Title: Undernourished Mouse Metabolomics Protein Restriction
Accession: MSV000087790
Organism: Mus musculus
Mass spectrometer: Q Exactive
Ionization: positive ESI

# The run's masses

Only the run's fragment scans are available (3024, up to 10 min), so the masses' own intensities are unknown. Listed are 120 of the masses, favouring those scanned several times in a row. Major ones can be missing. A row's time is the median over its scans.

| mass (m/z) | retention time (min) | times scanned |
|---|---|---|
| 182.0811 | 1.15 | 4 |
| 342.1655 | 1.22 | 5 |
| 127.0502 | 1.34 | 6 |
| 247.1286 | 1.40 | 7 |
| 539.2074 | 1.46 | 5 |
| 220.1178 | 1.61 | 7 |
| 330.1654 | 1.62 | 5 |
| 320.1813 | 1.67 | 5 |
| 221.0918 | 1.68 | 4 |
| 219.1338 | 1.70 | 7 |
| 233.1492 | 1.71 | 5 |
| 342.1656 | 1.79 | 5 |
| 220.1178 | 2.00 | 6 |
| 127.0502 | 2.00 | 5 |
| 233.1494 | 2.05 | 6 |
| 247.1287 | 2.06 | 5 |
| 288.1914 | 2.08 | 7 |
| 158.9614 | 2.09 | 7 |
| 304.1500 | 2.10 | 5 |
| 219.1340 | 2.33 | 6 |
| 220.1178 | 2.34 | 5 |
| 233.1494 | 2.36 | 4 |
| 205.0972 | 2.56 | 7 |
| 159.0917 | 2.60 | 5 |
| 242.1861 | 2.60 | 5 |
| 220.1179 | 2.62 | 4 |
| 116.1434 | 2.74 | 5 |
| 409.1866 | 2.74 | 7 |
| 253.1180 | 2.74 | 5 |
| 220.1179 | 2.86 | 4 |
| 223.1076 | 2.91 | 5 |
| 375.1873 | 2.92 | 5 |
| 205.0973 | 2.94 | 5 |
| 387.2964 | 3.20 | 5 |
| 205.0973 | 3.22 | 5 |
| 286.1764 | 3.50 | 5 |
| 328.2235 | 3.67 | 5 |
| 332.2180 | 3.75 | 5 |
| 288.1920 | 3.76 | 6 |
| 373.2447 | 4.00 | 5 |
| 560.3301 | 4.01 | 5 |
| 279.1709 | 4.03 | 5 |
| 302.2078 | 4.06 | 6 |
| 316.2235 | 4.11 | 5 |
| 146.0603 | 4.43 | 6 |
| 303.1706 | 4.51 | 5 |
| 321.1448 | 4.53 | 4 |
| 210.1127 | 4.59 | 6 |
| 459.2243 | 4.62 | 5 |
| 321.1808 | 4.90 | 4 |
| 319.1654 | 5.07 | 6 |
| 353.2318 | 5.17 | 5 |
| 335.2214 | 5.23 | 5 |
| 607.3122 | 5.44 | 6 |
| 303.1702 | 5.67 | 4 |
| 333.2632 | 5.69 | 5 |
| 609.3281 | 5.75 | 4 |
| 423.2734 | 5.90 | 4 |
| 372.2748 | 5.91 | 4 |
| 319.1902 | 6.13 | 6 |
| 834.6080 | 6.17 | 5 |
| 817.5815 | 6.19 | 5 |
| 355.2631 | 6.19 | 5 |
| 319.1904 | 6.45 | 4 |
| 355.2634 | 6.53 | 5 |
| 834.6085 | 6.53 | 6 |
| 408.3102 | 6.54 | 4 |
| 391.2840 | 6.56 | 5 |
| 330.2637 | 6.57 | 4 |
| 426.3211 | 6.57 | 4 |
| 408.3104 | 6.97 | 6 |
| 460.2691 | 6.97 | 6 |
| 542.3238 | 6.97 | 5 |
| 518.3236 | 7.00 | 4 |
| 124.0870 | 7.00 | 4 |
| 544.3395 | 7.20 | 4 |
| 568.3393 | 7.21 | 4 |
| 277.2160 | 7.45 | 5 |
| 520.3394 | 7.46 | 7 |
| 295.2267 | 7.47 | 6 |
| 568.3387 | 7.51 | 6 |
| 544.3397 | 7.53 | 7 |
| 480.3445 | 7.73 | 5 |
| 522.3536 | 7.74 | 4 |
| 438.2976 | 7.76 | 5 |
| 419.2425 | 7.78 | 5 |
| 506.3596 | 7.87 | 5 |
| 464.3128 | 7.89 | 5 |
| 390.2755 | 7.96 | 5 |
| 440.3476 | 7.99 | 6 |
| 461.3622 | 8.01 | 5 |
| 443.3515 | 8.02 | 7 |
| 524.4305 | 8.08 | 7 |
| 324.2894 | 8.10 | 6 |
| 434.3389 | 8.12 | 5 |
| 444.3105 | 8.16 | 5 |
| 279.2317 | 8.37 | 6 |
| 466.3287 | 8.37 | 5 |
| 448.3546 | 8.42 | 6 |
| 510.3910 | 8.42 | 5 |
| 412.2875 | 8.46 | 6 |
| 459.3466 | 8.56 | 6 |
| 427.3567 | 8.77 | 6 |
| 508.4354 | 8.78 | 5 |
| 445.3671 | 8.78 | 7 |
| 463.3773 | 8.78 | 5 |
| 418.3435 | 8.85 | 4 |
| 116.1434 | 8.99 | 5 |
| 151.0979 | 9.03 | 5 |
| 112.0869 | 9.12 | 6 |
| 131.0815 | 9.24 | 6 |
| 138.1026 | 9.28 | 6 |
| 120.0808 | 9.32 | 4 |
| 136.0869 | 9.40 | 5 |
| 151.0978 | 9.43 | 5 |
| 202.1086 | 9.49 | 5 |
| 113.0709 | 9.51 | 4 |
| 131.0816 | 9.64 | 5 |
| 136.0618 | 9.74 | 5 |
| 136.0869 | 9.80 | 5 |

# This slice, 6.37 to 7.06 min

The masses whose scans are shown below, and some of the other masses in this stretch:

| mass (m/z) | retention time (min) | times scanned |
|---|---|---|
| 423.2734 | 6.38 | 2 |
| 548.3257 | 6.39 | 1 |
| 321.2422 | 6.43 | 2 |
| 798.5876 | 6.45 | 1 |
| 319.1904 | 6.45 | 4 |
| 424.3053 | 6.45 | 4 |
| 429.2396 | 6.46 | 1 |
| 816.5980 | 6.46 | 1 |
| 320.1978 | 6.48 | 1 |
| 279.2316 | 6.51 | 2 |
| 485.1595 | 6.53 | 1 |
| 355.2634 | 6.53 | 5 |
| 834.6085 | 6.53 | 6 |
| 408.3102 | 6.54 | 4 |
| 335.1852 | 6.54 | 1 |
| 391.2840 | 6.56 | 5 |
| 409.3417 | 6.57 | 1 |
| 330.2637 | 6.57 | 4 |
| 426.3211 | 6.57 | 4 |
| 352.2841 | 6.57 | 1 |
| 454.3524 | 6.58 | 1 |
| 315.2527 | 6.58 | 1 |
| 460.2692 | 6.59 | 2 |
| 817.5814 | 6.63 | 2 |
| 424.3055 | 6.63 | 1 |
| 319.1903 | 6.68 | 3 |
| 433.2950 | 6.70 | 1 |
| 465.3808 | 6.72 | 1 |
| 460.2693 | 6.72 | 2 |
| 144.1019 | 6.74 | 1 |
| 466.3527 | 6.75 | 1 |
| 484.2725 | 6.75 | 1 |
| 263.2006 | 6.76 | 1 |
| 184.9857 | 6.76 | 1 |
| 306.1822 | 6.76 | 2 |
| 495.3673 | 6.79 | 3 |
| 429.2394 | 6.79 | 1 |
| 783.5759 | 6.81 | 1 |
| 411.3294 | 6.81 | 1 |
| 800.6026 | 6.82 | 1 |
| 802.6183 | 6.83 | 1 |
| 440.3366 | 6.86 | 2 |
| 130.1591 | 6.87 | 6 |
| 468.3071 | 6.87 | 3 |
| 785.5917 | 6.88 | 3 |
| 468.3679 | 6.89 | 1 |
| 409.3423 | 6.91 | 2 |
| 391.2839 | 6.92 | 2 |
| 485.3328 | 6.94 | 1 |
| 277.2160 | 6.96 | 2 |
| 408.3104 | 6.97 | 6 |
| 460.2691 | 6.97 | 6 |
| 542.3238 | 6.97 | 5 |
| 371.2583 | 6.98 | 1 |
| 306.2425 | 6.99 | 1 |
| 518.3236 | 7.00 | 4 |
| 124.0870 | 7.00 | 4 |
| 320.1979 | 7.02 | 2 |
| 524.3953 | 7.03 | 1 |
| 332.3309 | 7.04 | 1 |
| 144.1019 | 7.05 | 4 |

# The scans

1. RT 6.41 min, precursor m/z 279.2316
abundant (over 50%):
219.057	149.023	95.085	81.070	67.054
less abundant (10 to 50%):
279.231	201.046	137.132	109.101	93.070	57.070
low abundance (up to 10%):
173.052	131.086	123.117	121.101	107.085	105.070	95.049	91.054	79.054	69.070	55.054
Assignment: Ion formula C18H31O2+; adduct and structure open.

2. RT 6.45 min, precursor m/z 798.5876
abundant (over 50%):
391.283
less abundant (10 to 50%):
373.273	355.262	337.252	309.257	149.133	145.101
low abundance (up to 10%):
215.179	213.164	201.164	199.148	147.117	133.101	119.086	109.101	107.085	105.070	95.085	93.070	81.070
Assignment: Likely 12-Ketolithocholic acid, CC(CCC(=O)O)C1CCC2C3CCC4CC(O)CCC4(C)C3CC(=O)C12C or a close isomer (C24H38O4, [2M+NH4]+). Estimated probability 0.78. Class: Steroids and steroid derivatives. Another ion of the same compound would help confirm this.
Assigned peaks: 81.070 = C6H9+; 93.070 = C7H9+; 95.085 = C7H11+; 105.070 = C8H9+; 107.085 = C8H11+; 109.101 = C8H13+; 119.086 = C9H11+; 133.101 = C10H13+; 145.101 = C11H13+; 147.117 = C11H15+; 149.133 = C11H17+; 199.148 = C15H19+; 201.164 = C15H21+; 213.164 = C16H21+; 215.179 = C16H23+; 309.257 = C23H33+; 337.252 = C24H33O+; 355.262 = C24H35O2+; 373.273 = C24H37O3+; 391.283 = C24H39O4+

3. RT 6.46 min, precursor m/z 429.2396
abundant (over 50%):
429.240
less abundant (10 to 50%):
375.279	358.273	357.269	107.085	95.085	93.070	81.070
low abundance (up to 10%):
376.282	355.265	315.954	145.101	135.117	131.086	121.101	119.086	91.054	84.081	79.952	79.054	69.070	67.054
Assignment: By mass alone: 145.101 C11H13+, 135.117 C10H15+, 131.086 C10H11+, 121.101 C9H13+, 119.086 C9H11+, 107.085 C8H11+, 95.085 C7H11+, 93.070 C7H9+, 91.054 C7H7+, 84.081 C5H10N+, 81.070 C6H9+, 79.054 C6H7+, 69.070 C5H9+, 67.054 C5H7+. Possible markers: 91.054 (benzyl or tropylium).

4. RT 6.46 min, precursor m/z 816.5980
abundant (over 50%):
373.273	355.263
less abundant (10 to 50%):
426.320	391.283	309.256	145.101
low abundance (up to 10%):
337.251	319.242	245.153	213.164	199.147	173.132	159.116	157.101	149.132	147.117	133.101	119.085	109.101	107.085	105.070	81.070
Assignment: Tentative composition C48H82NO9+. Another ion of the same compound would help confirm this. Estimated probability 0.64.
Assigned peaks: 81.070 = C6H9+; 105.070 = C8H9+; 107.085 = C8H11+; 109.101 = C8H13+; 119.085 = C9H11+; 133.101 = C10H13+; 145.101 = C11H13+; 147.117 = C11H15+; 149.132 = C11H17+; 157.101 = C12H13+; 159.116 = C12H15+; 173.132 = C13H17+; 199.147 = C15H19+; 213.164 = C16H21+; 245.153 = C16H21O2+; 309.256 = C23H33+; 319.242 = C24H31+; 337.251 = C24H33O+; 355.263 = C24H35O2+; 373.273 = C24H37O3+; 391.283 = C24H39O4+; 426.320 = C24H44NO5+

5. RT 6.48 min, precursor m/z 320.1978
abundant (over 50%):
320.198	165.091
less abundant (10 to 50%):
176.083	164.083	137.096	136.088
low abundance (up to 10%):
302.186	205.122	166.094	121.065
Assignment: Candidate ion formulas, none certain: C15H31NO4P+ 0.62; C17H26N3O3+ 0.36. If right, neutral C15H30NO4P, [M+H]+. If C15H31NO4P+: assigned product ions: 137.096 C9H13O+, 121.065 C8H9O+.

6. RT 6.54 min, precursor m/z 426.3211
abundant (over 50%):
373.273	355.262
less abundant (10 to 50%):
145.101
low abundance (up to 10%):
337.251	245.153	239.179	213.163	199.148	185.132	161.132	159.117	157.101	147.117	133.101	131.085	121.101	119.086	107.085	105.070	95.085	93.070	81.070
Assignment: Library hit: cholic acid; C24H40O5; [M+NH4]+; CC(CCC(=O)O)C1CCC2C3C(O)CC4CC(O)CCC4(C)C3CC(O)C12C.
Assigned peaks: 81.070 = C6H9+; 93.070 = C7H9+; 95.085 = C7H11+; 105.070 = C8H9+; 107.085 = C8H11+; 119.086 = C9H11+; 121.101 = C9H13+; 131.085 = C10H11+; 133.101 = C10H13+; 145.101 = C11H13+; 147.117 = C11H15+; 157.101 = C12H13+; 159.117 = C12H15+; 161.132 = C12H17+; 185.132 = C14H17+; 199.148 = C15H19+; 213.163 = C16H21+; 337.251 = C24H33O+; 355.262 = C24H35O2+; 373.273 = C24H37O3+ loss of 2 H2O + NH3

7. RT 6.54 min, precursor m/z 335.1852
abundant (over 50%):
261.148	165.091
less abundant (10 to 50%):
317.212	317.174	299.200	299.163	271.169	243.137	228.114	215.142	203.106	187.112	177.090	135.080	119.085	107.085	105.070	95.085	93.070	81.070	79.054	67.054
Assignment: Ion formula C19H27O5+; adduct and structure open. Estimated probability 0.99.
Assigned peaks: 67.054 = C5H7+; 79.054 = C6H7+; 81.070 = C6H9+; 93.070 = C7H9+; 95.085 = C7H11+; 105.070 = C8H9+; 107.085 = C8H11+; 119.085 = C9H11+; 135.080 = C9H11O+; 165.091 = C10H13O2+; 177.090 = C11H13O2+; 187.112 = C13H15O+; 203.106 = C13H15O2+; 215.142 = C15H19O+; 228.114 = C15H16O2+•; 243.137 = C16H19O2+ loss of C3H8O3; 261.148 = C16H21O3+ loss of C3H6O2; 271.169 = C18H23O2+ loss of CH2O2 + H2O; 299.163 = C19H23O3+ loss of 2 H2O; 317.174 = C19H25O4+ loss of H2O

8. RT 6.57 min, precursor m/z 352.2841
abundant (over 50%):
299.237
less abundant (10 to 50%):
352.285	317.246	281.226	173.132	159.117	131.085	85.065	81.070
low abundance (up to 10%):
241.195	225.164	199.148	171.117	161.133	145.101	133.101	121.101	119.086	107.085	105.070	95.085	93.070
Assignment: C21H38NO3+; most likely C21H34O3 as [M+NH4]+. No structure assigned. Estimated probability 0.90. Class: Steroids and steroid derivatives.
Assigned peaks: 81.070 = C6H9+; 85.065 = C5H9O+; 93.070 = C7H9+; 95.085 = C7H11+; 105.070 = C8H9+; 107.085 = C8H11+; 119.086 = C9H11+; 121.101 = C9H13+; 131.085 = C10H11+; 133.101 = C10H13+; 145.101 = C11H13+; 159.117 = C12H15+; 161.133 = C12H17+; 171.117 = C13H15+; 173.132 = C13H17+; 241.195 = C18H25+; 281.226 = C21H29+; 299.237 = C21H31O+ loss of 2 H2O + NH3; 317.246 = C21H33O2+ loss of H2O + NH3; 352.285 = C21H38NO3+ precursor
Candidates for C21H34O3 [M+NH4]+, with the chance of each: 5alpha-pregnan-3alpha,11beta-diol-20-one, CC(=O)C1CCC2C3CCC4CC(O)CCC4(C)C3C(O)CC12C 0.14; CC(=O)C1CCC2C3CC(O)C4CC(O)CCC4(C)C3CCC12C 0.10; 3alpha,12alpha-Dihydroxy-5beta-pregnan-20-one, CC(=O)C1CCC2C3CCC4CC(O)CCC4(C)C3CC(O)C12C 0.04; CC(=O)C1(O)CCC2C3CCC4CC(O)CCC4(C)C3CCC21C 0.04; not listed 0.68

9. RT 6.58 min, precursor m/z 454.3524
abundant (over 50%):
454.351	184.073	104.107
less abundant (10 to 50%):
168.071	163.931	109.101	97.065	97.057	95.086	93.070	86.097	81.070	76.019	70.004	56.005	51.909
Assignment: By mass alone: 109.101 C8H13+, 104.107 C5H14NO+, 97.065 C6H9O+, 95.086 C7H11+, 93.070 C7H9+, 86.097 C5H12N+, 81.070 C6H9+. Possible markers: 104.107 (choline).

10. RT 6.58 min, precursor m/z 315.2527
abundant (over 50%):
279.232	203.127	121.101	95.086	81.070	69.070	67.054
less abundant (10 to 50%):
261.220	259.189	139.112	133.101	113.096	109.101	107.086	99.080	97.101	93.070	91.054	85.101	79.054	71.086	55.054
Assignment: A weak lead: FA 18:1;O2, C18H34O4, [M+H]+. Estimated probability 0.54.
Assigned peaks: 55.054 = C4H7+; 67.054 = C5H7+; 69.070 = C5H9+; 71.086 = C5H11+; 79.054 = C6H7+; 81.070 = C6H9+; 85.101 = C6H13+; 91.054 = C7H7+; 93.070 = C7H9+; 95.086 = C7H11+; 97.101 = C7H13+; 99.080 = C6H11O+; 107.086 = C8H11+; 109.101 = C8H13+; 113.096 = C7H13O+; 121.101 = C9H13+; 133.101 = C10H13+; 139.112 = C9H15O+; 203.127 = C10H19O4+; 261.220 = C18H29O+ loss of 3 H2O; 279.232 = C18H31O2+ loss of 2 H2O

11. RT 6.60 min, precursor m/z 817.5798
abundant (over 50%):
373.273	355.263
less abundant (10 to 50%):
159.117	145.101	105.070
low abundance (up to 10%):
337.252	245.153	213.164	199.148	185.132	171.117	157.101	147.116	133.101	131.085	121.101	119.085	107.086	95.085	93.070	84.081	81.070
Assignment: Comes out with scan 6, and the two masses fit one molecule, C24H40O5, as [M+NH4]+ there and [2M+H]+ here. [2M+H]+ of cholic acid (C24H40O5); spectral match. CC(CCC(=O)O)C1CCC2C3C(O)CC4CC(O)CCC4(C)C3CC(O)C12C.
Assigned peaks: 81.070 = C6H9+; 93.070 = C7H9+; 95.085 = C7H11+; 105.070 = C8H9+; 107.086 = C8H11+; 119.085 = C9H11+; 121.101 = C9H13+; 131.085 = C10H11+; 133.101 = C10H13+; 145.101 = C11H13+; 147.116 = C11H15+; 157.101 = C12H13+; 159.117 = C12H15+; 171.117 = C13H15+; 185.132 = C14H17+; 199.148 = C15H19+; 213.164 = C16H21+; 245.153 = C16H21O2+; 337.252 = C24H33O+; 355.263 = C24H35O2+; 373.273 = C24H37O3+

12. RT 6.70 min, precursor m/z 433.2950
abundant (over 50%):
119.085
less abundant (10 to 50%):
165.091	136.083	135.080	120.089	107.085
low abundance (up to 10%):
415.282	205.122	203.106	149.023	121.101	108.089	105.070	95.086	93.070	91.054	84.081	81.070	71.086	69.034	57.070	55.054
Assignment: Tentative composition C26H41O5+. Estimated probability 0.89.
Assigned peaks: 55.054 = C4H7+; 57.070 = C4H9+; 69.034 = C4H5O+; 71.086 = C5H11+; 81.070 = C6H9+; 91.054 = C7H7+; 93.070 = C7H9+; 95.086 = C7H11+; 105.070 = C8H9+; 107.085 = C8H11+; 119.085 = C9H11+; 121.101 = C9H13+; 135.080 = C9H11O+; 149.023 = C8H5O3+; 165.091 = C10H13O2+; 203.106 = C13H15O2+; 205.122 = C13H17O2+

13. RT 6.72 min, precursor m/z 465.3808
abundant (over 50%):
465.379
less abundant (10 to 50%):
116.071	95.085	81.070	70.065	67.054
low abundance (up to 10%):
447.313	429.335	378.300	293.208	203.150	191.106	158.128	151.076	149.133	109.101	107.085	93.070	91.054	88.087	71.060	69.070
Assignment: C26H49N4O3+; most likely C26H48N4O3 as [M+H]+. No structure assigned. Estimated probability 0.89.
Assigned peaks: 67.054 = C5H7+; 69.070 = C5H9+; 70.065 = C4H8N+; 71.060 = C3H7N2+; 81.070 = C6H9+; 88.087 = C3H10N3+; 91.054 = C7H7+; 93.070 = C7H9+; 95.085 = C7H11+; 107.085 = C8H11+; 109.101 = C8H13+; 116.071 = C5H10NO2+; 149.133 = C11H17+; 151.076 = C9H11O2+; 158.128 = C7H16N3O+; 191.106 = C12H15O2+; 203.150 = C8H19N4O2+; 378.300 = C23H40NO3+ loss of C3H9N3; 429.335 = C26H43N3O2+•; 465.379 = C26H49N4O3+ precursor

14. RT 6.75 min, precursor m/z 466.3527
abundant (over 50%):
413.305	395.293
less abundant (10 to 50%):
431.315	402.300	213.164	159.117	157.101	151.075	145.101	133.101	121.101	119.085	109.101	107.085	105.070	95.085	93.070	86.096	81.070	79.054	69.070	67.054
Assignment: Ion formula C27H48NO5+; adduct and structure open. Estimated probability 0.99. Class: Steroids and steroid derivatives.
Assigned peaks: 67.054 = C5H7+; 69.070 = C5H9+; 79.054 = C6H7+; 81.070 = C6H9+; 93.070 = C7H9+; 95.085 = C7H11+; 105.070 = C8H9+; 107.085 = C8H11+; 109.101 = C8H13+; 119.085 = C9H11+; 121.101 = C9H13+; 133.101 = C10H13+; 145.101 = C11H13+; 151.075 = C9H11O2+; 157.101 = C12H13+; 159.117 = C12H15+; 213.164 = C16H21+; 395.293 = C27H39O2+; 402.300 = C25H40NO3+; 413.305 = C27H41O3+ loss of 2 H2O + NH3; 431.315 = C27H43O4+ loss of H2O + NH3

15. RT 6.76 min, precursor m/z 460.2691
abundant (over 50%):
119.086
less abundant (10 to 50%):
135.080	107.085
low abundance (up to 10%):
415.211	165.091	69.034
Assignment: Tentative composition C26H38NO6+. A better scan would help confirm this. Estimated probability 0.70.
Assigned peaks: 69.034 = C4H5O+; 107.085 = C8H11+; 119.086 = C9H11+; 135.080 = C9H11O+; 165.091 = C10H13O2+; 415.211 = C24H31O6+ loss of C2H7N

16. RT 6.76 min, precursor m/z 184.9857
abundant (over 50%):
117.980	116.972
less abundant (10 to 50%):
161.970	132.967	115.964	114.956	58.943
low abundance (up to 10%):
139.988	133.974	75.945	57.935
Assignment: Likely inorganic or metal-containing ion. Estimated probability 0.80.

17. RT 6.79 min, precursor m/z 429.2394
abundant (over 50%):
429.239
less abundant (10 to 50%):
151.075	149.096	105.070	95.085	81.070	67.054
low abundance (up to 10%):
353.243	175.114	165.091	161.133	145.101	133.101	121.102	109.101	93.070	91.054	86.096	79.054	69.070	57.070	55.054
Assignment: Candidate ion formulas, none certain: C24H33N2O5+ 0.18. By mass alone: 165.091 C10H13O2+, 161.133 C12H17+, 149.096 C10H13O+, 145.101 C11H13+, 133.101 C10H13+, 109.101 C8H13+, 105.070 C8H9+, 95.085 C7H11+, 93.070 C7H9+, 91.054 C7H7+, 86.096 C5H12N+, 81.070 C6H9+, 79.054 C6H7+, 69.070 C5H9+, 67.054 C5H7+, 57.070 C4H9+, 55.054 C4H7+. Possible markers: 91.054 (benzyl or tropylium), 86.096 (leucine or isoleucine immonium).

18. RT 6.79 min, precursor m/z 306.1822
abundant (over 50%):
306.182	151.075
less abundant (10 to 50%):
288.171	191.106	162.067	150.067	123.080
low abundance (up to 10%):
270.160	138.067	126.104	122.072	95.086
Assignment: Candidate ion formulas, none certain: C14H29NO4P+ 0.15; C16H24N3O3+ 0.12. Mass differences fit H2O to 288.171. By mass alone: 123.080 C8H11O+.

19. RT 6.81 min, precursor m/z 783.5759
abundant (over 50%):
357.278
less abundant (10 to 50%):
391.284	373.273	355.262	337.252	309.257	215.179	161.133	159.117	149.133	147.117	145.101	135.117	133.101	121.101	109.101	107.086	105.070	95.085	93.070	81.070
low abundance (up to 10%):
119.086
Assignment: Tentative composition C48H79O8+. Estimated probability 0.58.
Assigned peaks: 81.070 = C6H9+; 93.070 = C7H9+; 95.085 = C7H11+; 105.070 = C8H9+; 107.086 = C8H11+; 109.101 = C8H13+; 119.086 = C9H11+; 121.101 = C9H13+; 133.101 = C10H13+; 135.117 = C10H15+; 145.101 = C11H13+; 147.117 = C11H15+; 149.133 = C11H17+; 159.117 = C12H15+; 161.133 = C12H17+; 215.179 = C16H23+; 309.257 = C23H33+; 337.252 = C24H33O+; 355.262 = C24H35O2+; 357.278 = C24H37O2+; 373.273 = C24H37O3+; 391.284 = C24H39O4+
Candidates for C48H78O8 [M+H]+, with the chance of each: CC(CCC(=O)O)C1CCC2C3C(O)CC4CC(OC(=O)CCC(C)C5CCC6C7C(O)CC8CC(O)CCC8(C)C7CC(O)C56C)CCC4(C)C3CCC12C 0.08; CC(CCC(=O)OC1CCC2(C)C(C1)CC(O)C1C2CC(O)C2(C)C(C(C)CCC(=O)O)CCC12)C1CCC2C3CCC4CC(O)CCC4(C)C3CC(O)C12C 0.03; not listed 0.89

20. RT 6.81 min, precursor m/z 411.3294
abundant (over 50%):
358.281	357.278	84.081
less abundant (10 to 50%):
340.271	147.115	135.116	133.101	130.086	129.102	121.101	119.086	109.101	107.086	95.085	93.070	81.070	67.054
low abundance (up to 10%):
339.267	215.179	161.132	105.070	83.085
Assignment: By mass alone: 161.132 C12H17+, 135.116 C10H15+, 133.101 C10H13+, 130.086 C6H12NO2+, 129.102 C6H13N2O+, 121.101 C9H13+, 119.086 C9H11+, 109.101 C8H13+, 107.086 C8H11+, 105.070 C8H9+, 95.085 C7H11+, 93.070 C7H9+, 84.081 C5H10N+, 83.085 C6H11+, 81.070 C6H9+, 67.054 C5H7+. Possible markers: 84.081 (lysine or pipecolate immonium).

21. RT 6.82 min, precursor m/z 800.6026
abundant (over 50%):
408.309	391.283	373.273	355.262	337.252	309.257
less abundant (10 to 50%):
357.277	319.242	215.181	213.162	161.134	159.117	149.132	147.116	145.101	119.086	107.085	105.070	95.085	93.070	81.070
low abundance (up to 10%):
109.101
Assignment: By mass alone: 159.117 C12H15+, 149.132 C11H17+, 147.116 C11H15+, 145.101 C11H13+, 119.086 C9H11+, 109.101 C8H13+, 107.085 C8H11+, 105.070 C8H9+, 95.085 C7H11+, 93.070 C7H9+, 81.070 C6H9+.

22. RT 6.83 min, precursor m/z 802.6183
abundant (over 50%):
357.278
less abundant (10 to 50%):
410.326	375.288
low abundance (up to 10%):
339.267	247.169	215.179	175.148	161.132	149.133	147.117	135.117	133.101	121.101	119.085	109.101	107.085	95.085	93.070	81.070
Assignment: Tentative composition C48H84NO8+. Another ion of the same compound would help confirm this. Estimated probability 0.59.
Assigned peaks: 81.070 = C6H9+; 93.070 = C7H9+; 95.085 = C7H11+; 107.085 = C8H11+; 109.101 = C8H13+; 119.085 = C9H11+; 121.101 = C9H13+; 133.101 = C10H13+; 135.117 = C10H15+; 147.117 = C11H15+; 149.133 = C11H17+; 161.132 = C12H17+; 175.148 = C13H19+; 215.179 = C16H23+; 247.169 = C16H23O2+; 339.267 = C24H35O+; 357.278 = C24H37O2+; 375.288 = C24H39O3+; 410.326 = C24H44NO4+

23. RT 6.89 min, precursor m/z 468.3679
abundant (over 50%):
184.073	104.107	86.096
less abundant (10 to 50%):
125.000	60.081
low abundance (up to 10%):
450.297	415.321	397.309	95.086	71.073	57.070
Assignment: By mass alone: 104.107 C5H14NO+, 86.096 C5H12N+, 60.081 C3H10N+. Possible markers: 104.107 (choline).

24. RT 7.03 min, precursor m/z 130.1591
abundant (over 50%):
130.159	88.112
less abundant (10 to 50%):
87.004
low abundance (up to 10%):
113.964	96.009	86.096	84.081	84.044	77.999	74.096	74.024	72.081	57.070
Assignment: Ion formula C8H20N+; adduct and structure open.

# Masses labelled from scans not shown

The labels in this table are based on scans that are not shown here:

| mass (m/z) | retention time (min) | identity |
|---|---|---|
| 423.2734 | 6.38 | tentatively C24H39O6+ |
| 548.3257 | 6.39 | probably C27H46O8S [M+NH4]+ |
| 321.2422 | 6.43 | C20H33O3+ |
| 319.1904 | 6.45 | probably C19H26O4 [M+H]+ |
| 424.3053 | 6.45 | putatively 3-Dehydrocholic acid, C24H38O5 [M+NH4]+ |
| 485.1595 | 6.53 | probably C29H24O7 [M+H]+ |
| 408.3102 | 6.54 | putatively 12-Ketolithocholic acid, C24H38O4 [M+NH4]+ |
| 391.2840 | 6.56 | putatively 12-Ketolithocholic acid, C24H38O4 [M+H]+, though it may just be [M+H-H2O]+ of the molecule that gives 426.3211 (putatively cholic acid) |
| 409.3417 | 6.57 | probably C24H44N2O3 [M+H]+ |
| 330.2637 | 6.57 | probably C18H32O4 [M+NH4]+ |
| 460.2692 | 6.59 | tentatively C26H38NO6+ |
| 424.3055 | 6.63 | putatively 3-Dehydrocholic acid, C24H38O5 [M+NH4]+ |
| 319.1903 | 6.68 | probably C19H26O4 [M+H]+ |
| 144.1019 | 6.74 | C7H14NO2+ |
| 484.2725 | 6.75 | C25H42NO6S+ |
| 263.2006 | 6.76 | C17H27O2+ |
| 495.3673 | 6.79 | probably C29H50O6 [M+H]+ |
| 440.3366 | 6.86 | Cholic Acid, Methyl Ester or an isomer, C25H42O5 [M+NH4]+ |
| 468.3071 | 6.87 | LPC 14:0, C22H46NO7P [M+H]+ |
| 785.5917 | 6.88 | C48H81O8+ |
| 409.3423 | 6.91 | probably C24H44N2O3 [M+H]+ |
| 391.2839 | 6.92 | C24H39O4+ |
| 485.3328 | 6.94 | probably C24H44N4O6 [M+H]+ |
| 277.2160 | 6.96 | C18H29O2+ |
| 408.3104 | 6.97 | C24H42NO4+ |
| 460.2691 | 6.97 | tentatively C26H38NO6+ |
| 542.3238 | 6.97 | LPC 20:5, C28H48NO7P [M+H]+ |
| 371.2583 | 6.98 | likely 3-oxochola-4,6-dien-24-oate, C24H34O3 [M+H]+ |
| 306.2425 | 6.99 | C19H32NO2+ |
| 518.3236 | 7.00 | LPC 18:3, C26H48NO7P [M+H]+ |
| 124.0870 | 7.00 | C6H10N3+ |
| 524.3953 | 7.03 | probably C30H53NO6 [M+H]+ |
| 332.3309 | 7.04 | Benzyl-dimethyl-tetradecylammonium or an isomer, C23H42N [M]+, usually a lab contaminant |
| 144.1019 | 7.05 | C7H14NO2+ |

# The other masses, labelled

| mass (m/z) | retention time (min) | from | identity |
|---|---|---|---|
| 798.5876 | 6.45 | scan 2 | likely 12-Ketolithocholic acid or an isomer, C24H38O4 [2M+NH4]+ |
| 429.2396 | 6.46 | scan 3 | unknown |
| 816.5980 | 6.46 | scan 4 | tentatively C48H82NO9+ |
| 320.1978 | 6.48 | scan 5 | unknown |
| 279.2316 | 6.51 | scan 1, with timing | probably [M+H-2H2O]+ of the molecule that gives 315.2527 (tentatively FA 18:1;O2) |
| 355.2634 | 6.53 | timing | probably [M+H-2H2O]+ of the molecule that gives 408.3102 (putatively 12-Ketolithocholic acid) |
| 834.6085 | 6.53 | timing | probably [2M+NH4]+ of the molecule that gives 426.3211 (putatively cholic acid) |
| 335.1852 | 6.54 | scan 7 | C19H27O5+ |
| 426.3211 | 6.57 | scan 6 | putatively cholic acid, C24H40O5 [M+NH4]+ |
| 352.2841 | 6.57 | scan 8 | probably C21H34O3 [M+NH4]+ |
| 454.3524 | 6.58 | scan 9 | unknown |
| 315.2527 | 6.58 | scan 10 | tentatively FA 18:1;O2, C18H34O4 [M+H]+ |
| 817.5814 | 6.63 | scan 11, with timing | probably [2M+H]+ of the molecule that gives 426.3211 (putatively cholic acid) |
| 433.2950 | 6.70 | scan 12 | tentatively C26H41O5+ |
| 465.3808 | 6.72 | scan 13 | probably C26H48N4O3 [M+H]+ |
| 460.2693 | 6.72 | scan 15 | tentatively C26H38NO6+ |
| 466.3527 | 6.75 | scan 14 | C27H48NO5+ |
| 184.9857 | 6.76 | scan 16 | probably an inorganic or metal-containing ion |
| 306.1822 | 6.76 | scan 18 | unknown |
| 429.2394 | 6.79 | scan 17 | unknown |
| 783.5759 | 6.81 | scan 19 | tentatively C48H79O8+ |
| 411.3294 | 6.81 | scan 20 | unknown |
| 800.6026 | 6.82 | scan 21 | unknown |
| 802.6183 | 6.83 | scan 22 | tentatively C48H84NO8+ |
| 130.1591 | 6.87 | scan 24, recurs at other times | probably C8H20N+ (perhaps background, or a peak's tail) |
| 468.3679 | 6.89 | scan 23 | unknown |
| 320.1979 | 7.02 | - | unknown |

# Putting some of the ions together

- At 6.54 min, 2 masses probably come from one molecule, putatively 12-Ketolithocholic acid (C24H38O4): 408.3102 [M+NH4]+ and 355.2634 [M+H-2H2O]+.
- At 6.57 min, 3 masses probably come from one molecule, putatively cholic acid (C24H40O5): 426.3211 [M+NH4]+, 817.5814 [2M+H]+ and 834.6085 [2M+NH4]+.
- At 6.58 min, 2 masses probably come from one molecule, tentatively FA 18:1;O2 (C18H34O4): 315.2527 [M+H]+ and 279.2316 [M+H-2H2O]+.